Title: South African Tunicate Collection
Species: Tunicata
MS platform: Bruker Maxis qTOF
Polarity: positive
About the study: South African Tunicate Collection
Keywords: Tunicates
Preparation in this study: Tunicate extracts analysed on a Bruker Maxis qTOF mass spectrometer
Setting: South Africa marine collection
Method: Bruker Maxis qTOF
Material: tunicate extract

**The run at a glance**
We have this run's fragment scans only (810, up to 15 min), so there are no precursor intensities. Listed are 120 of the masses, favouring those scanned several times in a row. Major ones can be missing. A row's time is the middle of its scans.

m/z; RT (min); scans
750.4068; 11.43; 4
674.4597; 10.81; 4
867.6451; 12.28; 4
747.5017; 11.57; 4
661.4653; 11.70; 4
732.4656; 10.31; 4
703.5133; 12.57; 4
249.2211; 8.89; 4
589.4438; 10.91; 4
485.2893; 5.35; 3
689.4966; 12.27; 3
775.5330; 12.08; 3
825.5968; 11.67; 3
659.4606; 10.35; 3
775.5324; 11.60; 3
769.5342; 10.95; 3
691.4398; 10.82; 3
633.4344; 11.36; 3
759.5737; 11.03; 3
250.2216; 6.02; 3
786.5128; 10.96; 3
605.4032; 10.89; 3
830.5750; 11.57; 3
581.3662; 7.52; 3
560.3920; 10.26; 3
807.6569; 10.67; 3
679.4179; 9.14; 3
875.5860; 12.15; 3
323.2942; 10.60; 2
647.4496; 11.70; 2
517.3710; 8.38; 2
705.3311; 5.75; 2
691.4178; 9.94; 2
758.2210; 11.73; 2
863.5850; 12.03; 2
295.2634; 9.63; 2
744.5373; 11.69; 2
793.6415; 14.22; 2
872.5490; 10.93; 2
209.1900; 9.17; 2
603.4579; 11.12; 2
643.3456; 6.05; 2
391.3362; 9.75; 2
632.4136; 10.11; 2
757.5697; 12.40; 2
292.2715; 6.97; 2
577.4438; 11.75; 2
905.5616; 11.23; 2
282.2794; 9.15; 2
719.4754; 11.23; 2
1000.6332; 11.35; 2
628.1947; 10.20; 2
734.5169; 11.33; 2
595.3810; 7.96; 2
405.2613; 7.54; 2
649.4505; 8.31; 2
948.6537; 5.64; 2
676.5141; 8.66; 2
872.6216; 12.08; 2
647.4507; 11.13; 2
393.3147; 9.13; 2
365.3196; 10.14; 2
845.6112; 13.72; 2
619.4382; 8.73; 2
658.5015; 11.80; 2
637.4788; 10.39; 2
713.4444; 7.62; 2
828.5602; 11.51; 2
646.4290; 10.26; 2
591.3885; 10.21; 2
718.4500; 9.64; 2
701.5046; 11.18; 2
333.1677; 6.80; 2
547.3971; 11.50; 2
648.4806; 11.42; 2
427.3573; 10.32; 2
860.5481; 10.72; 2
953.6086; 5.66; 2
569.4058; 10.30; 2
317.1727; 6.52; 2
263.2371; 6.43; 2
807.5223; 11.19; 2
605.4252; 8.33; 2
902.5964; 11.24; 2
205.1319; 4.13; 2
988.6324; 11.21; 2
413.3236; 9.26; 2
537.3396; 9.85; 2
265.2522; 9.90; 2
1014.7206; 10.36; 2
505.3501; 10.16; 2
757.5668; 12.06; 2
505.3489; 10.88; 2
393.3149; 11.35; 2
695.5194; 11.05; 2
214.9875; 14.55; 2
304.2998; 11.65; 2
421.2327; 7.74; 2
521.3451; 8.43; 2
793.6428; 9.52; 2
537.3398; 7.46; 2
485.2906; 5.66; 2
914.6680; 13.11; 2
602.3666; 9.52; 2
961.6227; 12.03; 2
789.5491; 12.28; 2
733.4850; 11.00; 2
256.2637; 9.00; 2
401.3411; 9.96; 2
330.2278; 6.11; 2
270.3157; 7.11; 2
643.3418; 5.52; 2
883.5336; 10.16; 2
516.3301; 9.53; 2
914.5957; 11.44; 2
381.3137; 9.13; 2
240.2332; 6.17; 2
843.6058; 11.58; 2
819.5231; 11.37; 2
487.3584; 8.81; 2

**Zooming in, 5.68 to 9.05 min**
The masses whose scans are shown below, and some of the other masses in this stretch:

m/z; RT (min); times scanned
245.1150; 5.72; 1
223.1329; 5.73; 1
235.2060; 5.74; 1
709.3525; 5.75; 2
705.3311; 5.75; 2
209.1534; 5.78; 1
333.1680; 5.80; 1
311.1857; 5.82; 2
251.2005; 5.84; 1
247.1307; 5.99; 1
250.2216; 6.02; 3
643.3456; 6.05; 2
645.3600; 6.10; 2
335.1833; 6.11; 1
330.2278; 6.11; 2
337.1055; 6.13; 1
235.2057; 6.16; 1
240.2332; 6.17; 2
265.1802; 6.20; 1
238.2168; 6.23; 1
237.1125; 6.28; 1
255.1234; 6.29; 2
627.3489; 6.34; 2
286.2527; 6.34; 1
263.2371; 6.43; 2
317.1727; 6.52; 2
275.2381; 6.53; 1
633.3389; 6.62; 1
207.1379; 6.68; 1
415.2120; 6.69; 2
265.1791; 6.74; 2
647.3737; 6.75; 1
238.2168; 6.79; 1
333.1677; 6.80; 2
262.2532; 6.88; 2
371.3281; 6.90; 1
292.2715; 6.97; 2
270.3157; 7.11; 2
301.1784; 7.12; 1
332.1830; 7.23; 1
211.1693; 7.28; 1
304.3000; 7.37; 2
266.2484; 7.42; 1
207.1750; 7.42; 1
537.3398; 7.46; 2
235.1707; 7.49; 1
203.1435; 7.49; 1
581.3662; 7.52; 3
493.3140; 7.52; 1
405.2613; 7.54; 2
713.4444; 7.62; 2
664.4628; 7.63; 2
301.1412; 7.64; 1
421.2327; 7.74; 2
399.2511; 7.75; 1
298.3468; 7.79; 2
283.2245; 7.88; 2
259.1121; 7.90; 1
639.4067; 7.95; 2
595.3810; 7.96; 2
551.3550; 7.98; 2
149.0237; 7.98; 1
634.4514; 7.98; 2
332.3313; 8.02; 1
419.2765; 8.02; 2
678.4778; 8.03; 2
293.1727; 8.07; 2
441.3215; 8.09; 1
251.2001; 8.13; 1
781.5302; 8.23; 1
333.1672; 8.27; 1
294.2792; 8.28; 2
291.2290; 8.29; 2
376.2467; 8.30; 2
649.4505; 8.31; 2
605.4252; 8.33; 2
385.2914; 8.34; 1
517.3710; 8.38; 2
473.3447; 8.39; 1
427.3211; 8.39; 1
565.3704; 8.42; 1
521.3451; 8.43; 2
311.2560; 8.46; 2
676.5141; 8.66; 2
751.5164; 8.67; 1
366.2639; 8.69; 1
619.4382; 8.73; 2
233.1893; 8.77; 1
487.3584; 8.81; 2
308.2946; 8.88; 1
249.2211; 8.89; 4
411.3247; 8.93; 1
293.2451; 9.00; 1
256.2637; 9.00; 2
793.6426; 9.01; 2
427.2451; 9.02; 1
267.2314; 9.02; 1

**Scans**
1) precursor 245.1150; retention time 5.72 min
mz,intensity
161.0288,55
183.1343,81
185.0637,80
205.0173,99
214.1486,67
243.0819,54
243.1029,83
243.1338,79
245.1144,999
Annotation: The ion is C13H18NaO3+. Another ion of the same compound would help confirm this.

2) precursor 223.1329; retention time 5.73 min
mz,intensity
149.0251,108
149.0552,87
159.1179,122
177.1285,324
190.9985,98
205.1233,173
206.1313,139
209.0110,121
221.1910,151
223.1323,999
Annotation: The ion is C13H19O3+.

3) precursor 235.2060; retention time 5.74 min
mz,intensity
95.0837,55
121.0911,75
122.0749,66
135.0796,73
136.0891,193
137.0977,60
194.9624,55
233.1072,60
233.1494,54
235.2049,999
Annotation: Ion formula probably C16H27O+.

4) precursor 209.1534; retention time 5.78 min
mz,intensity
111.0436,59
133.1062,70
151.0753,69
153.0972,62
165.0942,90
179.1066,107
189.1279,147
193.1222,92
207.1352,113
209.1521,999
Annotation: C13H21O2+; most likely C13H20O2 as [M+H]+. No structure assigned.

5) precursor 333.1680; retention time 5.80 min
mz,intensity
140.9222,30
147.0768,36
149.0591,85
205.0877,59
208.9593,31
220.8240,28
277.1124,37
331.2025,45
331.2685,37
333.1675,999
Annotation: Ion formula probably C17H26NaO5+. A better scan would help confirm this.

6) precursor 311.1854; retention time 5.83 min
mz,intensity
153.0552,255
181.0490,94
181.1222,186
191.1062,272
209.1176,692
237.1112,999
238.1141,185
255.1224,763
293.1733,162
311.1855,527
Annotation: C17H27O5+; most likely C17H26O5 as [M+H]+. No structure assigned. Confidence 0.87.
Fragment ions: 153.0552: C8H9O3+ | 181.0490: C9H9O4+ | 181.1222: C11H17O2+ | 191.1062: C12H15O2+ | 209.1176: C12H17O3+ | 237.1112: C13H17O4+ (C4H10O lost) | 255.1224: C13H19O5+ (C4H8 lost) | 293.1733: C17H25O4+ (H2O lost) | 311.1855: C17H27O5+ (precursor)

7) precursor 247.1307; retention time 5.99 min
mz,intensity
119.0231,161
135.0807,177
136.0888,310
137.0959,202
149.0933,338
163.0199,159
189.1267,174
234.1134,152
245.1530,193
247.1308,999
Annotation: Ion formula probably C13H20NaO3+. Another ion of the same compound would help confirm this.

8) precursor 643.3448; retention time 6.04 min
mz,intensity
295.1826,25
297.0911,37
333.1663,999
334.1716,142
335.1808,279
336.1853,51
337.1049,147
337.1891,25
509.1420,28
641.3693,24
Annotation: Tentative formulas, best first: C29H56O13P+ 0.10.

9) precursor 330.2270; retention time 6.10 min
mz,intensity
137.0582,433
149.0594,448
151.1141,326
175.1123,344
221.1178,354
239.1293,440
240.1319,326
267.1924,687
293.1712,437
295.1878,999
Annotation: Ion formula probably C17H32NO5+. Much of the strong signal is not assigned to this ion.

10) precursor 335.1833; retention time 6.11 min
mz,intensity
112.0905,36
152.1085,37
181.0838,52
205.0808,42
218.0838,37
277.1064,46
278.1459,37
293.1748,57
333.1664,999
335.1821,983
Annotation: Ion formula probably C17H28NaO5+.

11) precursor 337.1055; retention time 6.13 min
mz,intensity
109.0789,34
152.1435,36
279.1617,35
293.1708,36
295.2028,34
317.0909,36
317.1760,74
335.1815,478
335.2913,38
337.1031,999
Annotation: Ion formula probably C18H18NaO5+. The call may need more than this one scan.

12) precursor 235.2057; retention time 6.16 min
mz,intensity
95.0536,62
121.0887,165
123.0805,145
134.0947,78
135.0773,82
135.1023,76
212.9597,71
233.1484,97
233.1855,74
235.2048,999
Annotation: Ion formula probably C16H27O+. A better scan would help confirm this.

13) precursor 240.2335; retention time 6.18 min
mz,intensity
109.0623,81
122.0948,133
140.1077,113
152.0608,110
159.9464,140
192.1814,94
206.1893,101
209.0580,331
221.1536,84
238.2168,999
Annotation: Ion formula probably C15H30NO+. A better scan would help confirm this.

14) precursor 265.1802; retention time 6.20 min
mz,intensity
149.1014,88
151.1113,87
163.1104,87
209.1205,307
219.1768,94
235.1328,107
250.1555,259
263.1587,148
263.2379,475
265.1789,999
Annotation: Ion formula probably C16H25O3+.

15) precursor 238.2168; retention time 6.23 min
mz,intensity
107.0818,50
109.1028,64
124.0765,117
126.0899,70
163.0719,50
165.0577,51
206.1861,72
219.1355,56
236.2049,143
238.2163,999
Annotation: Ion formula probably C15H28NO+.

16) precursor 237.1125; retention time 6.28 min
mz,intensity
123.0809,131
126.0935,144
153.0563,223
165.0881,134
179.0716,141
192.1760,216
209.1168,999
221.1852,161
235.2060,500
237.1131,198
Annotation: The ion is C13H17O4+. Much of the strong signal is not assigned to this ion.

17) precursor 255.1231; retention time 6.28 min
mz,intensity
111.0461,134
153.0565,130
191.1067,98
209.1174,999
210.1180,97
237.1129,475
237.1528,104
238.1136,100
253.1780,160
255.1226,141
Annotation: C13H19O5+; most likely C13H18O5 as [M+H]+. No structure assigned. Confidence 0.90.
Fragment ions: 191.1067: C12H15O2+ (CH2O2 + H2O lost) | 209.1174: C12H17O3+ (CH2O2 lost) | 237.1129: C13H17O4+ (H2O lost) | 255.1226: C13H19O5+ (precursor)

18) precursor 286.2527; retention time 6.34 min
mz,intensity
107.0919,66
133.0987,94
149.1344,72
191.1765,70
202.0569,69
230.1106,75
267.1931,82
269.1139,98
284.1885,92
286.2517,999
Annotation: Ion formula probably C20H32N+.

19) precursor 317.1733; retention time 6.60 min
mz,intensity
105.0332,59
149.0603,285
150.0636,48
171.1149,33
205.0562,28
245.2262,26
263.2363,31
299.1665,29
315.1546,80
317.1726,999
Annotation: The ion is C17H26NaO4+. Another ion of the same compound would help confirm this. Confidence 0.94.
Fragment ions: 105.0332: C7H5O+ | 149.0603: C9H9O2+ | 317.1726: C17H26NaO4+ (precursor)

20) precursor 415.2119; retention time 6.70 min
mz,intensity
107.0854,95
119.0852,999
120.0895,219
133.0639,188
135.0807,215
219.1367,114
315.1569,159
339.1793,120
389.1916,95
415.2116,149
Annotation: C24H31O6+; most likely C24H30O6 as [M+H]+. No structure assigned. Confidence 0.81.
Fragment ions: 107.0854: C8H11+ | 119.0852: C9H11+ | 133.0639: C9H9O+ | 135.0807: C9H11O+ | 219.1367: C14H19O2+ | 339.1793: C18H27O6+ (C6H4 lost) | 415.2116: C24H31O6+ (precursor)

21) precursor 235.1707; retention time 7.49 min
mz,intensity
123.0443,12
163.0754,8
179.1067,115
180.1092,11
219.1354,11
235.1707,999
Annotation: C15H22O2, seen as [M+H]+; assigned to 3,5-Ditert-butyl-4-hydroxybenzaldehyde, CC(C)(C)c1cc(C=O)cc(C(C)(C)C)c1O. Confidence 0.91.
Possible structures for C15H22O2 [M+H]+ (probability): 3,5-Ditert-butyl-4-hydroxybenzaldehyde, CC(C)(C)c1cc(C=O)cc(C(C)(C)C)c1O: 0.91 | 3,5-Di-tert-butylsalicylaldehyde, CC(C)(C)c1cc(C=O)c(O)c(C(C)(C)C)c1: 0.05 | other: 0.04
Fragment ions: 123.0443: C7H7O2+ | 163.0754: C10H11O2+ (C5H12 lost) | 179.1067: C11H15O2+ (C4H8 lost) | 235.1707: C15H23O2+ (precursor)

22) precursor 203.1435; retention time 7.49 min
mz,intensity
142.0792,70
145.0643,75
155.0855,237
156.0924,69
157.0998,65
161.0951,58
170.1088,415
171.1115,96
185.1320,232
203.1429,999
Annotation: The ion is C14H19O+. Confidence 1.00.
Fragment ions: 145.0643: C10H9O+ (C4H10 lost) | 155.0855: C12H11+ | 161.0951: C11H13O+ (C3H6 lost) | 185.1320: C14H17+ (H2O lost) | 203.1429: C14H19O+ (precursor)

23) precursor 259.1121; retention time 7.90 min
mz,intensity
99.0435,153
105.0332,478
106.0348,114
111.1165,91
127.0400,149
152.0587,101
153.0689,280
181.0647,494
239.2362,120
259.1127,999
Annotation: C19H15O+; most likely C19H14O as [M+H]+. No structure assigned. Confidence 0.92. Likely class: Benzene and substituted derivatives.
Possible structures for C19H14O [M+H]+ (probability): O=C(c1ccccc1)c1ccc(-c2ccccc2)cc1: 0.42 | O=C(c1ccccc1)c1ccc2c3c(cccc13)CC2: 0.03 | other: 0.55
Fragment ions: 105.0332: C7H5O+ | 153.0689: C12H9+ | 181.0647: C13H9O+ (C6H6 lost) | 259.1127: C19H15O+ (precursor)

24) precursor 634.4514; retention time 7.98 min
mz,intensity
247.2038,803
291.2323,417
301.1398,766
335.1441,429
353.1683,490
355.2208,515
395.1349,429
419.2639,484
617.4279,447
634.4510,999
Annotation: Ion formula probably C33H64NO10+.

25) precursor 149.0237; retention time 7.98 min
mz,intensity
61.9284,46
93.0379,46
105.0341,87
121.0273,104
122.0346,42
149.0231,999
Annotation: The ion is C8H5O3+. Confidence 1.00.
Fragment ions: 105.0341: C7H5O+ (CO2 lost) | 121.0273: C7H5O2+ (CO lost) | 149.0231: C8H5O3+ (precursor)

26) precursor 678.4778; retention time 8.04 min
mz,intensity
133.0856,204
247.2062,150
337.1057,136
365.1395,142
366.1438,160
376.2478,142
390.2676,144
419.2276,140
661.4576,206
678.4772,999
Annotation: Ion formula probably C35H68NO11+. Confidence 0.51.
Fragment ions: 133.0856: C6H13O3+ | 247.2062: C17H27O+ | 419.2276: C20H35O9+ | 661.4576: C35H65O11+ (NH3 lost) | 678.4772: C35H68NO11+ (precursor)

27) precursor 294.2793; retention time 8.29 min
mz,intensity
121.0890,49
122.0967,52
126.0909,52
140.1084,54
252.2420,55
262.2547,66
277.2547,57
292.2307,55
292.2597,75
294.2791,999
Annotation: Ion formula probably C19H36NO+.

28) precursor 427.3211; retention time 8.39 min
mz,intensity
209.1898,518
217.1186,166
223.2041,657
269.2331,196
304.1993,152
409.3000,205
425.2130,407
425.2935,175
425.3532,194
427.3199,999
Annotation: Ion formula probably C28H43O3+. Much of the strong signal is not assigned to this ion.

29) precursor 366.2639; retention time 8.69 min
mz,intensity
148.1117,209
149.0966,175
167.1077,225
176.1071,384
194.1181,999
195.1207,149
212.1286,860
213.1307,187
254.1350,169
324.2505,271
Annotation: C21H36NO4+; most likely C21H35NO4 as [M+H]+. No structure assigned. Confidence 0.96.
Fragment ions: 148.1117: C10H14N+ | 149.0966: C10H13O+ | 167.1077: C10H15O2+ | 176.1071: C11H14NO+ | 194.1181: C11H16NO2+ | 212.1286: C11H18NO3+

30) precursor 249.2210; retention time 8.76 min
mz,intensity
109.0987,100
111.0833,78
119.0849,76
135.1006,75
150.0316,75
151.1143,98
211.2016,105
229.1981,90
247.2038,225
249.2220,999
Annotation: Ion formula probably C17H29O+.

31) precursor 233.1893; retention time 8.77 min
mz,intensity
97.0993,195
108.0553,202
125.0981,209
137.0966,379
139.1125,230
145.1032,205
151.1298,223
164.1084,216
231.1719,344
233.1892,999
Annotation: Ion formula probably C16H25O+. Much of the strong signal is not assigned to this ion.

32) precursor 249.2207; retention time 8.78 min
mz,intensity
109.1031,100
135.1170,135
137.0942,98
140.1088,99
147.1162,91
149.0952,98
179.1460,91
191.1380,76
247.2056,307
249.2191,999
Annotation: Small ions: 135.1170 C10H15+.

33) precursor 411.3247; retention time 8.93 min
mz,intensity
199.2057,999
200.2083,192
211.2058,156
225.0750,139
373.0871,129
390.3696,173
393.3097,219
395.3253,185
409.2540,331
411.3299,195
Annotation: Ion formula probably C28H43O2+.

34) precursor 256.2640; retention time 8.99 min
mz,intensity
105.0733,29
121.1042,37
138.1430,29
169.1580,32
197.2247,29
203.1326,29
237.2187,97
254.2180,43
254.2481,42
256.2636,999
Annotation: Ion formula probably C16H34NO+. A better scan would help confirm this.

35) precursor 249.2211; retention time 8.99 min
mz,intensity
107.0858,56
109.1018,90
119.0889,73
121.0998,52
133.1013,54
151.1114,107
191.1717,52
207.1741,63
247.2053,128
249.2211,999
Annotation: The ion is C17H29O+.

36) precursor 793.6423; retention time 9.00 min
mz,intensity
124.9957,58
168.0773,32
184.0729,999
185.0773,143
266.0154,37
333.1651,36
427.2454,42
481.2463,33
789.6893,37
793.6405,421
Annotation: C43H90N2O8P+; most likely C43H86NO8P as [M+NH4]+. No structure assigned. Confidence 0.90.
Fragment ions: 184.0729: C5H15NO4P+ | 793.6405: C43H90N2O8P+ (precursor)

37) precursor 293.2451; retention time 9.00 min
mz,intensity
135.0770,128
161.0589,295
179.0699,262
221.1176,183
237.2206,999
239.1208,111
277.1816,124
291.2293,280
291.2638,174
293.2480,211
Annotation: Tentative formulas, best first: C19H33O2+ 0.15.

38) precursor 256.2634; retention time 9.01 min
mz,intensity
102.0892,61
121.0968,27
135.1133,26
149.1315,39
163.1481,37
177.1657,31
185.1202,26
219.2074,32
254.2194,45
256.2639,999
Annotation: Ion formula probably C16H34NO+. A better scan would help confirm this.

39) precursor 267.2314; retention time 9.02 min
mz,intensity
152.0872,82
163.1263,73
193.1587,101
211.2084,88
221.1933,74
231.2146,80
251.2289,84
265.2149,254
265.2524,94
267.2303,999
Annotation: Ion formula probably C17H31O2+.

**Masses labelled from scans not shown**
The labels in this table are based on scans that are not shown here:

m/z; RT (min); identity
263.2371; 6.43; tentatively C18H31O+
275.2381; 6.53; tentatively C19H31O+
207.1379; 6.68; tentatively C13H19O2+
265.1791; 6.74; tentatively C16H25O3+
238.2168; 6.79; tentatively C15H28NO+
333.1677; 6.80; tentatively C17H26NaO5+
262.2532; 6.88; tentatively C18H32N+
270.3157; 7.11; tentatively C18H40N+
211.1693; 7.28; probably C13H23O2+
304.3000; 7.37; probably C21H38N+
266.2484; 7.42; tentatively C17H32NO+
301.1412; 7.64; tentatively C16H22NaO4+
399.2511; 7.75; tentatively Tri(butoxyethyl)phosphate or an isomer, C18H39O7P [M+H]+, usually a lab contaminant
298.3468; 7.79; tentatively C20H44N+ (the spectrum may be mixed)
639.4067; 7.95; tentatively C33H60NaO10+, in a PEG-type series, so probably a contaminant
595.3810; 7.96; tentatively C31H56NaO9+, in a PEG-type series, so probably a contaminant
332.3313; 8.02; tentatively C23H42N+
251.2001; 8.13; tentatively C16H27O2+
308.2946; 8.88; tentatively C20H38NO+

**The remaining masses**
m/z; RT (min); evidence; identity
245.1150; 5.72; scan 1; probably C13H18NaO3+
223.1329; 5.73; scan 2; probably C13H19O3+
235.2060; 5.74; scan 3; tentatively C16H27O+
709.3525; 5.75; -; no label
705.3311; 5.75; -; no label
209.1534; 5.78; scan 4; probably C13H20O2 [M+H]+
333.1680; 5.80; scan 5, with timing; probably [M+Na]+ of the molecule that gives 311.1857 (C17H26O5)
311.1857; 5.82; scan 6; probably C17H26O5 [M+H]+
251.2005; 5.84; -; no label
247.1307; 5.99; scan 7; tentatively C13H20NaO3+
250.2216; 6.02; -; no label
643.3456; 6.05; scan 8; no label
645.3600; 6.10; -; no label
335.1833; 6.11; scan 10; tentatively C17H28NaO5+
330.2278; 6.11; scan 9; tentatively C17H32NO5+ (the spectrum may be mixed)
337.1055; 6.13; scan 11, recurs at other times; tentatively C18H18NaO5+ (perhaps background, or a peak's tail)
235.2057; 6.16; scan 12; tentatively C16H27O+
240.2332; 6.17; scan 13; tentatively C15H30NO+
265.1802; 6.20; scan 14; tentatively C16H25O3+
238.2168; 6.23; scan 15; tentatively C15H28NO+
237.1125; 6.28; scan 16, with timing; probably [M+H-H2O]+ of the molecule that gives 255.1234 (C13H18O5)
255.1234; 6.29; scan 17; probably C13H18O5 [M+H]+
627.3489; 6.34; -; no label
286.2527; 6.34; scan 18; tentatively C20H32N+
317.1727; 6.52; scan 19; probably C17H26NaO4+
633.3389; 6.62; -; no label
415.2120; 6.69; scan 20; probably C24H30O6 [M+H]+
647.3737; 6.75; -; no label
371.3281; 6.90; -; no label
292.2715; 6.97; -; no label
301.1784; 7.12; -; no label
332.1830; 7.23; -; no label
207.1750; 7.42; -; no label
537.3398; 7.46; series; probably a PEG-type polymer or detergent, one of a series with steps of C2H4O
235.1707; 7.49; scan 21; 3,5-Ditert-butyl-4-hydroxybenzaldehyde, C15H22O2 [M+H]+, usually a lab contaminant
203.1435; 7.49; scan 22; C14H19O+
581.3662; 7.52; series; probably a PEG-type polymer or detergent, one of a series with steps of C2H4O
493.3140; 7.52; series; probably a PEG-type polymer or detergent, one of a series with steps of C2H4O
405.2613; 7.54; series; probably a PEG-type polymer or detergent, one of a series with steps of C2H4O
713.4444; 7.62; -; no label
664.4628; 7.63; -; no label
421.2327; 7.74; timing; probably [M+Na]+ of the molecule that gives 399.2511 (tentatively Tri(butoxyethyl)phosphate or an isomer), usually a lab contaminant
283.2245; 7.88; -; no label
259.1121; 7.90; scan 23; probably C19H14O [M+H]+
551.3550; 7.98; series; probably a PEG-type polymer or detergent, one of a series with steps of C2H4O
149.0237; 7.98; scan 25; C8H5O3+
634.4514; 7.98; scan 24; tentatively C33H64NO10+
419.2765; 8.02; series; probably a PEG-type polymer or detergent, one of a series with steps of C2H4O
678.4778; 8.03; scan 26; tentatively C35H68NO11+
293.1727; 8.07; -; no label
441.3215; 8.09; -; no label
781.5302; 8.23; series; probably a PEG-type polymer or detergent, one of a series with steps of C2H4O
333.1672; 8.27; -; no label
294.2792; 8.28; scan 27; tentatively C19H36NO+
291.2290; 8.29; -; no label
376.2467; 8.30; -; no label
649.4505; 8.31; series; probably a PEG-type polymer or detergent, one of a series with steps of C2H4O
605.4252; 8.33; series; probably a PEG-type polymer or detergent, one of a series with steps of C2H4O
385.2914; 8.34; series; probably a PEG-type polymer or detergent, one of a series with steps of C2H4O
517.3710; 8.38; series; probably a PEG-type polymer or detergent, one of a series with steps of C2H4O
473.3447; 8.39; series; probably a PEG-type polymer or detergent, one of a series with steps of C2H4O
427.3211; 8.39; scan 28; tentatively C28H43O3+ (the spectrum may be mixed)
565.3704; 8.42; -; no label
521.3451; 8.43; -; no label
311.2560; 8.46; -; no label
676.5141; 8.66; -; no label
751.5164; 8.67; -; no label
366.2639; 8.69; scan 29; probably C21H35NO4 [M+H]+
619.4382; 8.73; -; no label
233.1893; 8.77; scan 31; tentatively C16H25O+ (the spectrum may be mixed)
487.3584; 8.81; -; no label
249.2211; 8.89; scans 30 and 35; tentatively C17H29O+
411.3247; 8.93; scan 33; tentatively C28H43O2+
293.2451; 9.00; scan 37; no label
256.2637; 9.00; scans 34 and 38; tentatively C16H34NO+
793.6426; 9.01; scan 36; probably C43H86NO8P [M+NH4]+
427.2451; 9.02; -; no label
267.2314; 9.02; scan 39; tentatively C17H31O2+

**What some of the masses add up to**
- At 5.82 min, 2 masses probably come from one molecule, C17H26O5: 311.1857 [M+H]+ and 333.1680 [M+Na]+.
- At 6.29 min, 2 masses probably come from one molecule, C13H18O5: 255.1234 [M+H]+ and 237.1125 [M+H-H2O]+.
- At 7.75 min, 2 masses probably come from one molecule, tentatively Tri(butoxyethyl)phosphate or an isomer (C18H39O7P), usually a lab contaminant: 399.2511 [M+H]+ and 421.2327 [M+Na]+.